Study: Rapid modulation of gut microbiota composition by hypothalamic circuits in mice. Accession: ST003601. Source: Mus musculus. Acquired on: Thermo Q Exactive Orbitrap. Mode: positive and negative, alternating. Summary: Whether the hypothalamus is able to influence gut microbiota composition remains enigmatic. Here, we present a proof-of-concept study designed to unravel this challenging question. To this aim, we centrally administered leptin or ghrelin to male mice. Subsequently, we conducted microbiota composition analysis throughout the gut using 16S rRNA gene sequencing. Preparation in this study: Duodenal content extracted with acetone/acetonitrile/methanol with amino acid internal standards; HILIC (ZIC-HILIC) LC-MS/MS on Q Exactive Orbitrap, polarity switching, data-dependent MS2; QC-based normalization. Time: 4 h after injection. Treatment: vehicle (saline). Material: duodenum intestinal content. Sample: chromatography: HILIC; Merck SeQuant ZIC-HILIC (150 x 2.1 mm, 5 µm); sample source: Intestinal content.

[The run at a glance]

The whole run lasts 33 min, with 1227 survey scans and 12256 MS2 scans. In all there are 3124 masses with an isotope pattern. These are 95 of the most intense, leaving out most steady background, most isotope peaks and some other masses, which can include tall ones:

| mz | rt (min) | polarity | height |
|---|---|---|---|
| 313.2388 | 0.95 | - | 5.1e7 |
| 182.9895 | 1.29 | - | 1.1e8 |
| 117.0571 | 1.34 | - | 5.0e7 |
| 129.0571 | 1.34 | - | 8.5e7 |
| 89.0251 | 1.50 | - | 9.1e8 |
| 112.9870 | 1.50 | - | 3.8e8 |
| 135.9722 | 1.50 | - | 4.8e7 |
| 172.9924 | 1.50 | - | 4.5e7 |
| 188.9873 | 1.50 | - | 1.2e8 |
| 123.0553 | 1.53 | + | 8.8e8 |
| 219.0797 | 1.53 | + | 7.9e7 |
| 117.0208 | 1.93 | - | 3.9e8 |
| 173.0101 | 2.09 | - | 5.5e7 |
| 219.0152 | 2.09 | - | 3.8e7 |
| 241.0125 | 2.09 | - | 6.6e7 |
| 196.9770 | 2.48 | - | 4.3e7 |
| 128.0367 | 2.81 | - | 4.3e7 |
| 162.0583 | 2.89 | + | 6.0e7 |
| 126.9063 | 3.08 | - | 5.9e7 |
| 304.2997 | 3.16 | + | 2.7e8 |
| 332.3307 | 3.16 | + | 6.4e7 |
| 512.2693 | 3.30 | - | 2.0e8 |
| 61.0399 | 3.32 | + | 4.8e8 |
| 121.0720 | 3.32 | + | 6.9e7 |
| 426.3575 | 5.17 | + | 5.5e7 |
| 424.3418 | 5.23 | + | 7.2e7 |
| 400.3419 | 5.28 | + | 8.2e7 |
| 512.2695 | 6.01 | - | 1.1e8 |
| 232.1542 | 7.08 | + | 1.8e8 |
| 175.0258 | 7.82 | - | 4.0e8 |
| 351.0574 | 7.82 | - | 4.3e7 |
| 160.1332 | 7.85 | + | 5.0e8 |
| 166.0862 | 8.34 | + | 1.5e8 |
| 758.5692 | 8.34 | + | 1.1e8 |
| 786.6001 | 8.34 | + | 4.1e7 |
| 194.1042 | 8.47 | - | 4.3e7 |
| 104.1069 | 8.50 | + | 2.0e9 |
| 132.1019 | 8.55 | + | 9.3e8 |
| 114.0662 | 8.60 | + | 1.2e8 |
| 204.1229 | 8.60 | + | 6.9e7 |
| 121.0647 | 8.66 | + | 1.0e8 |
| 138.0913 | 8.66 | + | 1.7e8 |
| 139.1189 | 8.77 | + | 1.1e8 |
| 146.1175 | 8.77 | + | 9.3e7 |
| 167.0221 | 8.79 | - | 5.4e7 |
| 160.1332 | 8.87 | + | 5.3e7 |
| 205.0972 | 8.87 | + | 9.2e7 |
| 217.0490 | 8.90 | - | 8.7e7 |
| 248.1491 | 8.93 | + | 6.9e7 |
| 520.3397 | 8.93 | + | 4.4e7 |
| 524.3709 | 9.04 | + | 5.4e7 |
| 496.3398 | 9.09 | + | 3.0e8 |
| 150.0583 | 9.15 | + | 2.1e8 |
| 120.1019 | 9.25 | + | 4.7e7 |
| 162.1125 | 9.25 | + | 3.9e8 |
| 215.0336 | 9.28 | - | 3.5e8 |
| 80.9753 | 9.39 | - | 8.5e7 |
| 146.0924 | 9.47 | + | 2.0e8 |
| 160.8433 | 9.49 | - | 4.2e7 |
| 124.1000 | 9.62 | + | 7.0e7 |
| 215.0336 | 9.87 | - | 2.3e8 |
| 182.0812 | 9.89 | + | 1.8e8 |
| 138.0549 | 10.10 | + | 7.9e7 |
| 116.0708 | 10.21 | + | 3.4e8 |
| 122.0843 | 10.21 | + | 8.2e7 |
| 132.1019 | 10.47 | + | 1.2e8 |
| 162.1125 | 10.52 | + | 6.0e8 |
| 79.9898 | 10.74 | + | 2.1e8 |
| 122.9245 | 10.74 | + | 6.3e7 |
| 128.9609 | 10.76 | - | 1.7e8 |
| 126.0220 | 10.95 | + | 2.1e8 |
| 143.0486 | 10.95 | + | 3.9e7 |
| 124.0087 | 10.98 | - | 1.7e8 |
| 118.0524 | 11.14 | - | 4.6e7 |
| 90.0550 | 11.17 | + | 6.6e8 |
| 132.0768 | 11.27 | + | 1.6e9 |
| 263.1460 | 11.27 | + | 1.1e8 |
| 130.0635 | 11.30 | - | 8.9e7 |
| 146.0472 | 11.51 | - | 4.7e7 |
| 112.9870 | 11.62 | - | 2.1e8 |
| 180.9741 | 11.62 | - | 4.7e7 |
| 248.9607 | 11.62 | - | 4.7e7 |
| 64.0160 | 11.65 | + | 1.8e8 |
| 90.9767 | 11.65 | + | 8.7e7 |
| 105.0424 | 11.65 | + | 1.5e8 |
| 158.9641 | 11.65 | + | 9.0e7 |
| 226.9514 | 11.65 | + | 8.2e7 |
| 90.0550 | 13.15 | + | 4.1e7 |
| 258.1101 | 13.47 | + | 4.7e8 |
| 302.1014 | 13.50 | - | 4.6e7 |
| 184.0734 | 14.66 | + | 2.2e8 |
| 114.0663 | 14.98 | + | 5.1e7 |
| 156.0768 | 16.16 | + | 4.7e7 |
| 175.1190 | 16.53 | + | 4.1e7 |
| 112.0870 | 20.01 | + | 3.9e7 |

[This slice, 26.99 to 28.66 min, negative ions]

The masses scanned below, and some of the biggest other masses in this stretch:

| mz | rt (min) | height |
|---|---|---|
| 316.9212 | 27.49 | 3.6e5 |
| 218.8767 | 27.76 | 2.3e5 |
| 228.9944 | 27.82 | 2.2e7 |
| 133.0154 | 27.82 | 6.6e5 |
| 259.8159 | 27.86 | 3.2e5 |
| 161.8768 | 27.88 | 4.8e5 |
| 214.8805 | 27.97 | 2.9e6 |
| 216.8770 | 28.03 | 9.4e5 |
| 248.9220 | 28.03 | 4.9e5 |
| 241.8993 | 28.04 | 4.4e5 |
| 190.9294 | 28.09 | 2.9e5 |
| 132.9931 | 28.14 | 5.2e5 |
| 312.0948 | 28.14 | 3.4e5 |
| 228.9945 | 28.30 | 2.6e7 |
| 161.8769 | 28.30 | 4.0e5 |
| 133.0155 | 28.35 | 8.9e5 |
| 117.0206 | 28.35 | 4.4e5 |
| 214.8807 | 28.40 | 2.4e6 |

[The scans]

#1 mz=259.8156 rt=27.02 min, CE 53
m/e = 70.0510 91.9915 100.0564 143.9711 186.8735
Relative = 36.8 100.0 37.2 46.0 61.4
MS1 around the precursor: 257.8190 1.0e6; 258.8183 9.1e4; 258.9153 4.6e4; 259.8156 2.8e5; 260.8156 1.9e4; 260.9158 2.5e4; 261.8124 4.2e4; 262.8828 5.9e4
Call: Reads as inorganic or metal-containing ion. This scan alone may not settle the call.

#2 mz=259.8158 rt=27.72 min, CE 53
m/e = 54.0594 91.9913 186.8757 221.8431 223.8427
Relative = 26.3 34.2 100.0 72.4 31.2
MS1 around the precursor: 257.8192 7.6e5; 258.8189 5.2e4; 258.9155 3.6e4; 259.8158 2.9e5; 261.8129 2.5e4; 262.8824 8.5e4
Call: Reads as inorganic or metal-containing ion.

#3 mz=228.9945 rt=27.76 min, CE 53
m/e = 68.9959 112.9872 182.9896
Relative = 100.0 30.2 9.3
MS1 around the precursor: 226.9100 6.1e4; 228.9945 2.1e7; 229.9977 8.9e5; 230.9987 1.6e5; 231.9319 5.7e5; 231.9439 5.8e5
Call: Ion formula probably C4H3F6O4-.
Peak formulas, by exact mass:
68.9959 = CF3-
182.9896 = C3HF6O2- (loss of CH2O2)

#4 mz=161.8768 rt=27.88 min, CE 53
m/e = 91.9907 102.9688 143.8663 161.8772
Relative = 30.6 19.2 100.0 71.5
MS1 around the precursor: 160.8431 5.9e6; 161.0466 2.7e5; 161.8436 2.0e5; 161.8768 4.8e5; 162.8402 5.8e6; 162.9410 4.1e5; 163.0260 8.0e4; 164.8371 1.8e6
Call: Reads as inorganic or metal-containing ion. This scan alone may not settle the call.

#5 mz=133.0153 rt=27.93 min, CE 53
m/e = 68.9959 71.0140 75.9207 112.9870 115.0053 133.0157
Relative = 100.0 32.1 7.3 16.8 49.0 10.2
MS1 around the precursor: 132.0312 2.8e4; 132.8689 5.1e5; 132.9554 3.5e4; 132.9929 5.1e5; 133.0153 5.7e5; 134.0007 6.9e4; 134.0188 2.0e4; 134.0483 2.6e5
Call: Ion formula probably C5HN4O-. This scan alone may not settle the call. The spectrum may be mixed.

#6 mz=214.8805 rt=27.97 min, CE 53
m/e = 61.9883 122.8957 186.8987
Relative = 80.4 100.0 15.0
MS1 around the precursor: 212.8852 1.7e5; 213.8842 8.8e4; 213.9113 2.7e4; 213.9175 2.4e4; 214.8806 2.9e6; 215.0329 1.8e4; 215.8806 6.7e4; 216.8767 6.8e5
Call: Reads as inorganic or metal-containing ion.

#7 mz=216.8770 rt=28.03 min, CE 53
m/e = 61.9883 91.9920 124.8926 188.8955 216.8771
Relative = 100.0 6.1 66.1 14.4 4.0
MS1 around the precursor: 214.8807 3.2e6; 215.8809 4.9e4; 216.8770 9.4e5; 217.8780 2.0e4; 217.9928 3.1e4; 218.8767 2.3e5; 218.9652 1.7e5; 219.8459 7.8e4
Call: Reads as inorganic or metal-containing ion.

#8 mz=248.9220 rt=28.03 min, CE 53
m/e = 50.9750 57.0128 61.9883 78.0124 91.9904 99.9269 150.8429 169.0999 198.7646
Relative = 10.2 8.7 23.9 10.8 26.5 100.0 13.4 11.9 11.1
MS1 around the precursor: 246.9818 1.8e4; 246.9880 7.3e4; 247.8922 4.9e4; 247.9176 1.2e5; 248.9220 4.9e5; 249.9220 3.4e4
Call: Reads as inorganic or metal-containing ion. This scan alone may not settle the call.

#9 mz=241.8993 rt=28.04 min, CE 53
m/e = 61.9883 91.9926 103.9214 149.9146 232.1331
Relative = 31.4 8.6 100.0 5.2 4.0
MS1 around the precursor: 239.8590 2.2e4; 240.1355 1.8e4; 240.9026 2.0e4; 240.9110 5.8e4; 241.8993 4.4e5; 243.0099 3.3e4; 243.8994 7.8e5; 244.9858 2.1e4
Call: Reads as inorganic or metal-containing ion. This scan alone may not settle the call.

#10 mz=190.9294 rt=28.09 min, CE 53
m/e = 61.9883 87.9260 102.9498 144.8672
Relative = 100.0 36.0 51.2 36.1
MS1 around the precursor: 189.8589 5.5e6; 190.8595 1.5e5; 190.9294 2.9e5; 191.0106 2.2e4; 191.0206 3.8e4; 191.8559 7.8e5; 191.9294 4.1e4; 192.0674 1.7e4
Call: Reads as inorganic or metal-containing ion.

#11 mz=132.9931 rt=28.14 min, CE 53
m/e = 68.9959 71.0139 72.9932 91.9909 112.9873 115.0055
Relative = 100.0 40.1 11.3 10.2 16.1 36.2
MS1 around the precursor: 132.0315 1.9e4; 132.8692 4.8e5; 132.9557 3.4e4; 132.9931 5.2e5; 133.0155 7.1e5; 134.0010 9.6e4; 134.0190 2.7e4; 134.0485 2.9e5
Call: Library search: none. No formula scored well. By mass alone: 71.0139 C3H3O2-. The spectrum may be mixed.

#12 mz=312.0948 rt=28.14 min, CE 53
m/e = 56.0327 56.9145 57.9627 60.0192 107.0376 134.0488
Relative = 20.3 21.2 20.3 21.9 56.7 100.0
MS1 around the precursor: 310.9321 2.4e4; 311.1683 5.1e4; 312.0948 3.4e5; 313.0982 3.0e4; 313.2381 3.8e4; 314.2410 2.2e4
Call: Ion formula probably C11H14N5O6-.
Peak formulas, by exact mass:
107.0376 = C6H5NO-•
134.0488 = C7H6N2O-•

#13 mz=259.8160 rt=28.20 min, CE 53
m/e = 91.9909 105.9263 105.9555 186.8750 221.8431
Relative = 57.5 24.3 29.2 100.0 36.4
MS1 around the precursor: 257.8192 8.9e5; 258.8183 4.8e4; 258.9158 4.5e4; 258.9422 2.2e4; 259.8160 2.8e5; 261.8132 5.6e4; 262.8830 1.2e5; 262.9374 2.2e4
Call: Reads as inorganic or metal-containing ion.

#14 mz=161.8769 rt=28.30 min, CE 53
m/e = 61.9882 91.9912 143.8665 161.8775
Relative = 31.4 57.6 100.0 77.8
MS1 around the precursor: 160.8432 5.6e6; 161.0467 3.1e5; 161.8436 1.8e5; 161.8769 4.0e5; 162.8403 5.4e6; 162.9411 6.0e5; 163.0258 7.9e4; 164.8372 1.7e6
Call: Reads as inorganic or metal-containing ion. This scan alone may not settle the call.

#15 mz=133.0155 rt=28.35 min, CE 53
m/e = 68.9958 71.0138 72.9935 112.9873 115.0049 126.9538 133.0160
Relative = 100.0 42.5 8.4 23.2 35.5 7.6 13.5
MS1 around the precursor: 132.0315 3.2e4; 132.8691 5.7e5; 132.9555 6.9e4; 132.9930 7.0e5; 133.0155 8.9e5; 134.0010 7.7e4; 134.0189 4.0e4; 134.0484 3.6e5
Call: Ion formula probably C5HN4O-. This scan alone may not settle the call. The spectrum may be mixed.

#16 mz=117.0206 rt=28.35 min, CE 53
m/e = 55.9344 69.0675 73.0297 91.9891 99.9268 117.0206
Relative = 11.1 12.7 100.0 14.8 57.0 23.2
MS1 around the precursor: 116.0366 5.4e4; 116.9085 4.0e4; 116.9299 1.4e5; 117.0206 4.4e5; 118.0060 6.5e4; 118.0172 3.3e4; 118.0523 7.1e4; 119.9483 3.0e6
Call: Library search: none. No formula scored well. Losses from the precursor: CO2 to 73.0297. By mass alone: 73.0297 C3H5O2-.

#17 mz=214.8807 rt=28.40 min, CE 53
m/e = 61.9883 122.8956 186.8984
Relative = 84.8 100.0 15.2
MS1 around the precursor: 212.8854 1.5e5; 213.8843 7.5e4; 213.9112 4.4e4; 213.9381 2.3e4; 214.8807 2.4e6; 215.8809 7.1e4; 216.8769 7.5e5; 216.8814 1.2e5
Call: Reads as inorganic or metal-containing ion.

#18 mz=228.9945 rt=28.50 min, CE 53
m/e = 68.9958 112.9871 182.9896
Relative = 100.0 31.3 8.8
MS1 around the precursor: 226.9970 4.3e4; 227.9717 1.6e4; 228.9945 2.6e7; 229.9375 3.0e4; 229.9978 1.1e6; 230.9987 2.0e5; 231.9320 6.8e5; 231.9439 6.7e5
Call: Ion formula probably C4H3F6O4-.
Peak formulas, by exact mass:
68.9958 = CF3-
182.9896 = C3HF6O2- (loss of CH2O2)

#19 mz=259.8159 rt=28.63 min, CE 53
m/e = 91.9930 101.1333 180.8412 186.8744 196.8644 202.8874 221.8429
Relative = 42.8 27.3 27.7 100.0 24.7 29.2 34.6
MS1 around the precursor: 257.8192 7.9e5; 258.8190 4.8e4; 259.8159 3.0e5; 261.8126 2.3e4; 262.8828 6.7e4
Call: Reads as inorganic or metal-containing ion.

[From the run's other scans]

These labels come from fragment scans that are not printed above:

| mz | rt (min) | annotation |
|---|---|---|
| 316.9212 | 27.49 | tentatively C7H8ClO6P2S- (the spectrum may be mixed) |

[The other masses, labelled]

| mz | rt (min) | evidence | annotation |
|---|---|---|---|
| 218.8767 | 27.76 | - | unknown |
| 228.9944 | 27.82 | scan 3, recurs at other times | tentatively C4H3F6O4- (perhaps background, or a peak's tail) |
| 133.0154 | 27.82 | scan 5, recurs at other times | tentatively C5HN4O- (the spectrum may be mixed) (perhaps background, or a peak's tail) |
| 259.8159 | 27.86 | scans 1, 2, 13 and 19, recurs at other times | probably an inorganic or metal-containing ion (perhaps background, or a peak's tail) |
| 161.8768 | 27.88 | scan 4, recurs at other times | probably an inorganic or metal-containing ion (perhaps background, or a peak's tail) |
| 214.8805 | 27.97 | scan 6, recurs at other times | probably an inorganic or metal-containing ion (perhaps background, or a peak's tail) |
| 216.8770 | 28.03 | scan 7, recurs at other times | probably an inorganic or metal-containing ion (perhaps background, or a peak's tail) |
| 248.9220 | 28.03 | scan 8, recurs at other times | probably an inorganic or metal-containing ion (perhaps background, or a peak's tail) |
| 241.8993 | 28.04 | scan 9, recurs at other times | probably an inorganic or metal-containing ion (perhaps background, or a peak's tail) |
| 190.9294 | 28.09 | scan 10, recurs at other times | probably an inorganic or metal-containing ion (perhaps background, or a peak's tail) |
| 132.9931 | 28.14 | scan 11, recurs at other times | unknown (perhaps background, or a peak's tail) |
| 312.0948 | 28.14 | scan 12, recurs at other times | tentatively C11H14N5O6- (perhaps background, or a peak's tail) |
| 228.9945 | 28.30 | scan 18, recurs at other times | tentatively C4H3F6O4- (perhaps background, or a peak's tail) |
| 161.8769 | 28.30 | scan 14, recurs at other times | probably an inorganic or metal-containing ion (perhaps background, or a peak's tail) |
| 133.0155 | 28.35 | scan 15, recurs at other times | tentatively C5HN4O- (the spectrum may be mixed) (perhaps background, or a peak's tail) |
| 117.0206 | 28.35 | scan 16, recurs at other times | unknown (perhaps background, or a peak's tail) |
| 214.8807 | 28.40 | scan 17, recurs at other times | probably an inorganic or metal-containing ion (perhaps background, or a peak's tail) |